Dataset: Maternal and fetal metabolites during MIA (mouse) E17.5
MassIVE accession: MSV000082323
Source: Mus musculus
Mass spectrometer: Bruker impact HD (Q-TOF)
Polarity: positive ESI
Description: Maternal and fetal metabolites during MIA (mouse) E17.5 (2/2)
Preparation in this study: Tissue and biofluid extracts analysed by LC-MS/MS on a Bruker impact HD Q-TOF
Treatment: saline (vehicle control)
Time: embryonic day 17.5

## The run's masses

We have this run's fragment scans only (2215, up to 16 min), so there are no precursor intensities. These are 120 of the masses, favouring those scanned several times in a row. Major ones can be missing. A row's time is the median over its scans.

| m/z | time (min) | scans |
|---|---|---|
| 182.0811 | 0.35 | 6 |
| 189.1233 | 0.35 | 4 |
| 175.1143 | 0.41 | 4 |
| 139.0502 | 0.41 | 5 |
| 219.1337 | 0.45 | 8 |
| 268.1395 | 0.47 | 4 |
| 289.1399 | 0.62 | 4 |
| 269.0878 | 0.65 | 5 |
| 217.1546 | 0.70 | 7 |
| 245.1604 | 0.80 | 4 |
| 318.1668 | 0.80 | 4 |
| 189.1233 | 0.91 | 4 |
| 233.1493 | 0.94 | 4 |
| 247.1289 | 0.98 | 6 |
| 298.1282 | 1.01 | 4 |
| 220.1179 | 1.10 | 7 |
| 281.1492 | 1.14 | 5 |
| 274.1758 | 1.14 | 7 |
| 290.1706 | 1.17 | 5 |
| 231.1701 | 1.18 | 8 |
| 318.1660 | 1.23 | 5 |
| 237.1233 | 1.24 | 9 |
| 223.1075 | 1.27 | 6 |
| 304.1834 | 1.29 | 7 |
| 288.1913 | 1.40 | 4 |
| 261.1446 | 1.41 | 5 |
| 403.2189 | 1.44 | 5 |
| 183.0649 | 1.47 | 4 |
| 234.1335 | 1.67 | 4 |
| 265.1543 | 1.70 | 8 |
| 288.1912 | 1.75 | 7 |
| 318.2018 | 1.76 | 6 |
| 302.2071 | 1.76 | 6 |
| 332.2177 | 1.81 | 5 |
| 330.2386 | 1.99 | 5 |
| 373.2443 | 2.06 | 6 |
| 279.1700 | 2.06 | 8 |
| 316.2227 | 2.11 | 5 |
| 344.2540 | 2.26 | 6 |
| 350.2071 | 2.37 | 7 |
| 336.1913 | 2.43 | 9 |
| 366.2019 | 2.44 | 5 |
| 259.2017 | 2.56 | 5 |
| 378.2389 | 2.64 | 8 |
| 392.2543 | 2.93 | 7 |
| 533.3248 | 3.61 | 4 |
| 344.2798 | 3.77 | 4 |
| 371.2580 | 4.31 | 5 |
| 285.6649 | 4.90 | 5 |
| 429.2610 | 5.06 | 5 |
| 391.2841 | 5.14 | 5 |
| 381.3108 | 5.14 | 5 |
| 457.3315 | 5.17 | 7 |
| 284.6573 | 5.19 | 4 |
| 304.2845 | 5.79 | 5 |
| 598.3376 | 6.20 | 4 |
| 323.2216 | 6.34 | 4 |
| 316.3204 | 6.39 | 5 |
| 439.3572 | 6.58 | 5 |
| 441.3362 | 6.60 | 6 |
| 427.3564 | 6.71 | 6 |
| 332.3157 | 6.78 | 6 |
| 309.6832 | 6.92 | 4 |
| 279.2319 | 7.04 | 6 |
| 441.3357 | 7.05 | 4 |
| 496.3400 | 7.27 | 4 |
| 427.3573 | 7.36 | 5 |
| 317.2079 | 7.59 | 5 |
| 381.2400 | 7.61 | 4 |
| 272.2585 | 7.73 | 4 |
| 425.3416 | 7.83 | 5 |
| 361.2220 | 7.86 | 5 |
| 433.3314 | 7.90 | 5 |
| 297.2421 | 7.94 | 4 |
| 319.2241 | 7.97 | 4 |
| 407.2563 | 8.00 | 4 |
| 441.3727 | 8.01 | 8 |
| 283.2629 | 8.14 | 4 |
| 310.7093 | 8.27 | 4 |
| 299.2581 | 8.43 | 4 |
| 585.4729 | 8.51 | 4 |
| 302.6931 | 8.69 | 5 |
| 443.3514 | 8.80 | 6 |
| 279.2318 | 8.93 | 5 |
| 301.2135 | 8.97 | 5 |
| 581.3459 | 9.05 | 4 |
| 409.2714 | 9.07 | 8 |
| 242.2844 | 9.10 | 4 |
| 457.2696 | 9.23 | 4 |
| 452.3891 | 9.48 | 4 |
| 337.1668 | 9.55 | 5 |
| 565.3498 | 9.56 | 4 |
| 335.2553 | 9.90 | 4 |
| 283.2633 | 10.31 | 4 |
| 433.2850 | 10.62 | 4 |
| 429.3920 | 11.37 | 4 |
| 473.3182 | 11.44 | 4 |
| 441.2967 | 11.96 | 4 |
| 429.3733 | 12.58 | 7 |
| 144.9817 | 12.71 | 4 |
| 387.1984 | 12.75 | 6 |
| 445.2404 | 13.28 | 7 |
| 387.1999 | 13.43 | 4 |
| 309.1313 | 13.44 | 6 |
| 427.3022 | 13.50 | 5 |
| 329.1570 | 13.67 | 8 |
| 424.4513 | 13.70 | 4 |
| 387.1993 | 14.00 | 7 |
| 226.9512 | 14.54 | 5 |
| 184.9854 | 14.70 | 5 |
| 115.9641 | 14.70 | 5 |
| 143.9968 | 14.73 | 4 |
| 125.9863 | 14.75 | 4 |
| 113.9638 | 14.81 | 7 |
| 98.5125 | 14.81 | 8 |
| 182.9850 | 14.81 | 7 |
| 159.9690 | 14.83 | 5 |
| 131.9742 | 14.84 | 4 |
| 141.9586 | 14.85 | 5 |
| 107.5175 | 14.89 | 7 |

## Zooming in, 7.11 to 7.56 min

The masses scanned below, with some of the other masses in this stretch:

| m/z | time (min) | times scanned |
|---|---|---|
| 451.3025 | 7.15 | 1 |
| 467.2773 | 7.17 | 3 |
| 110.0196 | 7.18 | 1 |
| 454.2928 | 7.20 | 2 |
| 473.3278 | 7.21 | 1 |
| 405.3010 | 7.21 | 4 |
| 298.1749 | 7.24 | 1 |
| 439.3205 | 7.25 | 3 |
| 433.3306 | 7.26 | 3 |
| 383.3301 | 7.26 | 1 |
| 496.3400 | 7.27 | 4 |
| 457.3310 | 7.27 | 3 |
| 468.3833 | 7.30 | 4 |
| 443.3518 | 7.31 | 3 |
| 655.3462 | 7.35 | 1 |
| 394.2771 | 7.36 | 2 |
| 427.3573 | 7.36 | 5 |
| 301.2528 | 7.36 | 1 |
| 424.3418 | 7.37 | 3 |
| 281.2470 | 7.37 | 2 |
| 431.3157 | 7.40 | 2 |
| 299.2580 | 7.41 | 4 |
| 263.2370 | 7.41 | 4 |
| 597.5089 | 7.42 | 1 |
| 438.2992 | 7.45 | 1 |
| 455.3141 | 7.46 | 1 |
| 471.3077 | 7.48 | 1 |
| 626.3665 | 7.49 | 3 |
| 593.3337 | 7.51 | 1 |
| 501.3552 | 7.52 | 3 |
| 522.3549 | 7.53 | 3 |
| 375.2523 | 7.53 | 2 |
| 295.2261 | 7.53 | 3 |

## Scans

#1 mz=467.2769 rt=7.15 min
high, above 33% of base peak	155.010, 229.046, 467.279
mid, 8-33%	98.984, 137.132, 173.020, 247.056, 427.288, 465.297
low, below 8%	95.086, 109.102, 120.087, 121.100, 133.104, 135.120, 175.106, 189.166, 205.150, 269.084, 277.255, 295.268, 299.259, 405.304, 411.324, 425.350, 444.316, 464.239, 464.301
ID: By mass alone: 137.132 C10H17+, 109.102 C8H13+, 95.086 C7H11+.

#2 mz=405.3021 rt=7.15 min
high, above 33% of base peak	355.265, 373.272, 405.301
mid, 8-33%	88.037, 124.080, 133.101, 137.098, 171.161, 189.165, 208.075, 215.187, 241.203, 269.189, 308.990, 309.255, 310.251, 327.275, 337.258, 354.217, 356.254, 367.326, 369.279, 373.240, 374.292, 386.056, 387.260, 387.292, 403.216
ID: Precursor loses H2O to 387.292. By mass alone: 133.101 C10H13+.

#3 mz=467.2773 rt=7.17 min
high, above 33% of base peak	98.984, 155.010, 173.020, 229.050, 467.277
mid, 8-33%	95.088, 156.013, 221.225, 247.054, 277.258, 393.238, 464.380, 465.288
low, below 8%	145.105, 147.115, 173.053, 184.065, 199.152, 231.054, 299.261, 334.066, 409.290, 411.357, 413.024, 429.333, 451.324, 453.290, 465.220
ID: Tentative composition C22H44O8P+.
Annotated peaks: 98.984 H4O4P+; 155.010 C3H8O5P+; 173.020 C3H10O6P+; 393.238 C19H38O6P+ (loss of C3H6O2); 467.277 C22H44O8P+ precursor

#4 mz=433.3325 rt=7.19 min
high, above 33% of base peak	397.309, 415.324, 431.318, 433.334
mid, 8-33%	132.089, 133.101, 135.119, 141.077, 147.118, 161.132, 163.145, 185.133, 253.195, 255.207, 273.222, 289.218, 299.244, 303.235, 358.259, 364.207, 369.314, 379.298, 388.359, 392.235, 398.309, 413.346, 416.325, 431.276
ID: By mass alone: 161.132 C12H17+, 141.077 C5H9N4O+, 133.101 C10H13+.

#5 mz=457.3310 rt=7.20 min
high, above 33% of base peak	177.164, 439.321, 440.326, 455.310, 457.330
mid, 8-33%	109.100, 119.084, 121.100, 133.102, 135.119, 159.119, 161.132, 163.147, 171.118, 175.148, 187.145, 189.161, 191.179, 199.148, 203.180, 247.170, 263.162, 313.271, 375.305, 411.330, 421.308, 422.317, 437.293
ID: Composition C29H45O4+; not identified further. A better scan would help confirm this.

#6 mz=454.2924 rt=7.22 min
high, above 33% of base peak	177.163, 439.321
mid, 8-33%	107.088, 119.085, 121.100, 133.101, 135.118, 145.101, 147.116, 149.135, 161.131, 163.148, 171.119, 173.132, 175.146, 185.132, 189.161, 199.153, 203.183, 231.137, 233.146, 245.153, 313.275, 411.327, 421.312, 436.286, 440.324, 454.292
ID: Composition C21H45NO7P+; not identified further. A better scan would help confirm this. Much of the strong signal is not assigned to this ion.

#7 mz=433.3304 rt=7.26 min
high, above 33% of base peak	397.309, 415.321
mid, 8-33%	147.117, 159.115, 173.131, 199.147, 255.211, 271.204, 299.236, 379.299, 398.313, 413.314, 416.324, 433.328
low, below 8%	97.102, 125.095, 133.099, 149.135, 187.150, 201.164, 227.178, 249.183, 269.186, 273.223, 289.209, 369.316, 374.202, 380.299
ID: [M+H-H2O]+ of C27H46O5; a weak lead is trihydroxycholestanoic acid, CC(CCCC(C)C1CCC2C3C(O)CC4CC(O)CCC4(C)C3CC(O)C12C)C(=O)O or something close to it. Likely class: Steroids and steroid derivatives.
Annotated peaks: 147.117 C11H15+; 201.164 C15H21+; 227.178 C17H23+; 255.211 C19H27+; 299.236 C21H31O+; 369.316 C26H41O+ (loss of CH2O2 + H2O); 379.299 C27H39O+ (loss of 3 H2O); 397.309 C27H41O2+ (loss of 2 H2O); 415.321 C27H43O3+ (loss of H2O); 433.328 C27H45O4+ precursor

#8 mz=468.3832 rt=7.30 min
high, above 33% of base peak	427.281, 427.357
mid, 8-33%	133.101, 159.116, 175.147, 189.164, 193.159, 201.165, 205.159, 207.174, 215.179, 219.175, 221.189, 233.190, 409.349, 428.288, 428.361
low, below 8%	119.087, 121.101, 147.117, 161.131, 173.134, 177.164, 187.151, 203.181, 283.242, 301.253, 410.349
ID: By mass alone: 159.116 C12H15+, 147.117 C11H15+, 133.101 C10H13+.

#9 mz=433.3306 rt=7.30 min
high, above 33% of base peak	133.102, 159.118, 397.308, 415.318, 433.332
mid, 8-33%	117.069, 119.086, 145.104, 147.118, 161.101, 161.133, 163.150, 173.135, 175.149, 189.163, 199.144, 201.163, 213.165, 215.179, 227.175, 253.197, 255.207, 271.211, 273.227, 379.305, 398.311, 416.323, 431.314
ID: Composition C27H45O4+; not identified further.

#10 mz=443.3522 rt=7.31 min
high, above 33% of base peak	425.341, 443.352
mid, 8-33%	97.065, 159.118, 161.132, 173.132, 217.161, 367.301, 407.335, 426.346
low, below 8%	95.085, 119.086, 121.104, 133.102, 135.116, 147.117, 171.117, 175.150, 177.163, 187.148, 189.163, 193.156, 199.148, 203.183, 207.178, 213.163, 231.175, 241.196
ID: Ion C29H47O3+, likely [M+H]+ of C29H46O3; structure open.
Annotated peaks: 95.085 C7H11+; 97.065 C6H9O+; 119.086 C9H11+; 133.102 C10H13+; 147.117 C11H15+; 161.132 C12H17+; 171.117 C13H15+; 173.132 C13H17+; 177.163 C13H21+; 187.148 C14H19+; 199.148 C15H19+; 213.163 C16H21+; 231.175 C16H23O+; 241.196 C18H25+; 367.301 C26H39O+ (loss of C3H8O2); 425.341 C29H45O2+ (loss of H2O); 443.352 C29H47O3+ precursor

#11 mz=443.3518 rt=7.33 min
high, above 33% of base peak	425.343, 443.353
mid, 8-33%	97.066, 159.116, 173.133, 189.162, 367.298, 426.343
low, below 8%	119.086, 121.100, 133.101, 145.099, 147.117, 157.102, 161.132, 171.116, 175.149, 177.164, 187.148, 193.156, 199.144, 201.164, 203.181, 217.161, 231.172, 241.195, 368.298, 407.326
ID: Composition C29H47O3+; not identified further. A better scan would help confirm this.

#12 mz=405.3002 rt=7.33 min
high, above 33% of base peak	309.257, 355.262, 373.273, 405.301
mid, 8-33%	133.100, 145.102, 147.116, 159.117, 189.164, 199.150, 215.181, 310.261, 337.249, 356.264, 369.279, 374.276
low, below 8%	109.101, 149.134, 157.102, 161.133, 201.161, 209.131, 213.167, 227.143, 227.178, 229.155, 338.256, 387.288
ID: Likely methyl (3alpha)-3-hydroxy-12-oxocholan-24-oate, COC(=O)CCC(C)C1CCC2C3CCC4CC(O)CCC4(C)C3CC(=O)C12C or a close isomer (C25H40O4, [M+H]+). Likely class: Steroids and steroid derivatives.
Annotated peaks: 109.101 C8H13+; 133.100 C10H13+; 145.102 C11H13+; 147.116 C11H15+; 157.102 C12H13+; 159.117 C12H15+; 161.133 C12H17+; 189.164 C14H21+; 209.131 C16H17+; 309.257 C23H33+; 355.262 C24H35O2+; 369.279 C25H37O2+ (loss of 2 H2O); 373.273 C24H37O3+ (loss of CH4O); 387.288 C25H39O3+ (loss of H2O); 405.301 C25H41O4+ precursor
Candidates for C25H40O4 [M+H]+, with the chance of each: 0.28 methyl (3alpha)-3-hydroxy-12-oxocholan-24-oate, COC(=O)CCC(C)C1CCC2C3CCC4CC(O)CCC4(C)C3CC(=O)C12C; 0.18 COC(=O)CCC(C)C1CCC2C3CCC4CCCCC4(C)C3C(O)C(=O)C12C; 0.10 COC1CCC2(C)C(CCC3C2CC(=O)C2(C)C(C(C)CCC(=O)O)CCC32)C1; 0.44 none of these

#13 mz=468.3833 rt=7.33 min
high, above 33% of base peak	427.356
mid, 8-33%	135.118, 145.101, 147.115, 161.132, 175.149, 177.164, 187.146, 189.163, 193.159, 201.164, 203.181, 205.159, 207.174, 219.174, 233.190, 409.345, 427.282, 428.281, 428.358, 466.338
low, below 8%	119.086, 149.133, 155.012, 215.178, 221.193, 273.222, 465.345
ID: Tentative composition C31H50NO2+. Another ion of the same compound would help confirm this.
Annotated peaks: 119.086 C9H11+; 145.101 C11H13+; 149.133 C11H17+; 161.132 C12H17+; 175.149 C13H19+; 177.164 C13H21+; 189.163 C14H21+; 193.159 C13H21O+; 201.164 C15H21+; 205.159 C14H21O+; 207.174 C14H23O+; 219.174 C15H23O+; 233.190 C16H25O+; 273.222 C19H29O+; 409.345 C29H45O+ (loss of C2H5NO); 427.356 C29H47O2+ (loss of C2H3N)

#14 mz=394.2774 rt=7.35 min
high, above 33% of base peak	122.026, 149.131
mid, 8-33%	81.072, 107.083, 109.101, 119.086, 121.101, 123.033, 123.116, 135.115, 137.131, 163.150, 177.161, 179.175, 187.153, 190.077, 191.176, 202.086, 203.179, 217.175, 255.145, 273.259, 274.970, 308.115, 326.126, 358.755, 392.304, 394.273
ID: Ion C23H40NO2S+, likely [M+H]+ of C23H39NO2S; structure open.

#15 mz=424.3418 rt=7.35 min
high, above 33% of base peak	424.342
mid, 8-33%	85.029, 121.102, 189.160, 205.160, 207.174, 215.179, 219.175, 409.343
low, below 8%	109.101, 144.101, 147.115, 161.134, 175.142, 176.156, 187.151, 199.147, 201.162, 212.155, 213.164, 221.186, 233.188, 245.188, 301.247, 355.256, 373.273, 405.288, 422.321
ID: Tentative composition C25H46NO4+.

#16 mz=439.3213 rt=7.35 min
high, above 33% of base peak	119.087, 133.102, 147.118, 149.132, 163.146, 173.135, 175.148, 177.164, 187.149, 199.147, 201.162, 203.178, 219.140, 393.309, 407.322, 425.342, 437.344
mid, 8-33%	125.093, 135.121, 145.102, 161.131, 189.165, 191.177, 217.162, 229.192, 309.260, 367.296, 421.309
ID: By mass alone: 133.102 C10H13+.

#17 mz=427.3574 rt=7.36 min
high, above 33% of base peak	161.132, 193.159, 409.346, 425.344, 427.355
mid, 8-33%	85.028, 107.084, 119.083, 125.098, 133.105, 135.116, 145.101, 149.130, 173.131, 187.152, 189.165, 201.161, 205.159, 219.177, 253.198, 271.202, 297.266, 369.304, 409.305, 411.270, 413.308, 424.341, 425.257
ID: Tentative composition C29H47O2+.

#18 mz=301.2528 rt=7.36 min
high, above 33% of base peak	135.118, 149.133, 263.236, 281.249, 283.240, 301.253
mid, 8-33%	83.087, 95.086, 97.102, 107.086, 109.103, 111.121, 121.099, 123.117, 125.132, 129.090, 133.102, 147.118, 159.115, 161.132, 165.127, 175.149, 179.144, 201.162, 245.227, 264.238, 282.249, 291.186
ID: Composition C21H33O+; not identified further. A better scan would help confirm this.

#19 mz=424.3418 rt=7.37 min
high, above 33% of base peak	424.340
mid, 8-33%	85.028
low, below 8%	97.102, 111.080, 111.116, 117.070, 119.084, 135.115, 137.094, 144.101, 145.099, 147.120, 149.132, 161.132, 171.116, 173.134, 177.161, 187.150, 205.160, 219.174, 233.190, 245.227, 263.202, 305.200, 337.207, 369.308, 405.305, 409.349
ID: Tentative composition C25H46NO4+.

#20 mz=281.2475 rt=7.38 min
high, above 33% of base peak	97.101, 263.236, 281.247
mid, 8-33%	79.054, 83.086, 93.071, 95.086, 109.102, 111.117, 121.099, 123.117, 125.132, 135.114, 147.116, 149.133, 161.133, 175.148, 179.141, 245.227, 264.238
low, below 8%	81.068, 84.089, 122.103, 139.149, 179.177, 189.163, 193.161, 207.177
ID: Ion C18H33O2+, likely [M+H]+ of C18H32O2; structure open. Likely class: Fatty Acyls.
Annotated peaks: 79.054 C6H7+; 83.086 C6H11+; 93.071 C7H9+; 95.086 C7H11+; 97.101 C7H13+; 111.117 C8H15+; 123.117 C9H15+; 125.132 C9H17+; 139.149 C10H19+; 147.116 C11H15+; 149.133 C11H17+; 245.227 C18H29+ (loss of 2 H2O); 263.236 C18H31O+ (loss of H2O); 281.247 C18H33O2+ precursor

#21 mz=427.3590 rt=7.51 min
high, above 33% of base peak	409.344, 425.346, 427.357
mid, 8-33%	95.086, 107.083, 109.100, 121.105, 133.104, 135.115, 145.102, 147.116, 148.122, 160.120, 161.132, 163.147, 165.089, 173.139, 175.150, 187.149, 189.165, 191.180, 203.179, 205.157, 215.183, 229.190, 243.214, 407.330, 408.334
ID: By mass alone: 173.139 C7H17N4O+, 161.132 C12H17+, 95.086 C7H11+.

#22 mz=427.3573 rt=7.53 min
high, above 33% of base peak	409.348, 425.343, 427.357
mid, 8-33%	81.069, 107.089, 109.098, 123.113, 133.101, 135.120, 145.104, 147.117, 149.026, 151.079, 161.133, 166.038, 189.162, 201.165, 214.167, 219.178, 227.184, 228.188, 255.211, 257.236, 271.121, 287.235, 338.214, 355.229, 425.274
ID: Composition C29H47O2+; not identified further.

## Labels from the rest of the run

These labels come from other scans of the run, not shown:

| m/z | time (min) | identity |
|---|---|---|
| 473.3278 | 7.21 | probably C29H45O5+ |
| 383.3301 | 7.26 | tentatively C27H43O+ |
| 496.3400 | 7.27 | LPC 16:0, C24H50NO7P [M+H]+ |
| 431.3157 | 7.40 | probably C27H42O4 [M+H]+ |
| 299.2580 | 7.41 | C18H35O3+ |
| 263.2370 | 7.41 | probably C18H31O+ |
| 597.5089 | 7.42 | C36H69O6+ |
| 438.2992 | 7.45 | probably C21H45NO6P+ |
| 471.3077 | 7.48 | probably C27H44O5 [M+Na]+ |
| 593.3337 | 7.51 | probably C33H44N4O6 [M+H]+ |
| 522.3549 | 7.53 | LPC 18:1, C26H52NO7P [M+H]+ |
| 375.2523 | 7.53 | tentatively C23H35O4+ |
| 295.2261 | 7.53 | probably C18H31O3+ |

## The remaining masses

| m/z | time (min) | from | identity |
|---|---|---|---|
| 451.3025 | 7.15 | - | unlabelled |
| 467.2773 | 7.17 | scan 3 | tentatively C22H44O8P+ |
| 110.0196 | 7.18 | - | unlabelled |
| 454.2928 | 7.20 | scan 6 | probably C21H45NO7P+ (the spectrum may be mixed) |
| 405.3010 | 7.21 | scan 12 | likely methyl (3alpha)-3-hydroxy-12-oxocholan-24-oate or an isomer, C25H40O4 [M+H]+ |
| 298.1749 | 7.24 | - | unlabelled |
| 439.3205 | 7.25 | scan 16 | unlabelled |
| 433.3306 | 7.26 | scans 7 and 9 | tentatively trihydroxycholestanoic acid or an isomer, C27H46O5 [M+H-H2O]+ |
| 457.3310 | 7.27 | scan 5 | probably C29H45O4+ |
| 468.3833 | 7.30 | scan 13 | tentatively C31H50NO2+ |
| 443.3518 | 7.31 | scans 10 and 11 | probably C29H46O3 [M+H]+ |
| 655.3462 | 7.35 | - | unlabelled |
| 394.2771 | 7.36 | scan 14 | probably C23H39NO2S [M+H]+ |
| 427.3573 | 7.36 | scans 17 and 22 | tentatively C29H47O2+ |
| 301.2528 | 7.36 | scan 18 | probably C21H33O+ |
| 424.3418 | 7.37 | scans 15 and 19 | tentatively C25H46NO4+ |
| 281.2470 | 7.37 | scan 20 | probably C18H32O2 [M+H]+ |
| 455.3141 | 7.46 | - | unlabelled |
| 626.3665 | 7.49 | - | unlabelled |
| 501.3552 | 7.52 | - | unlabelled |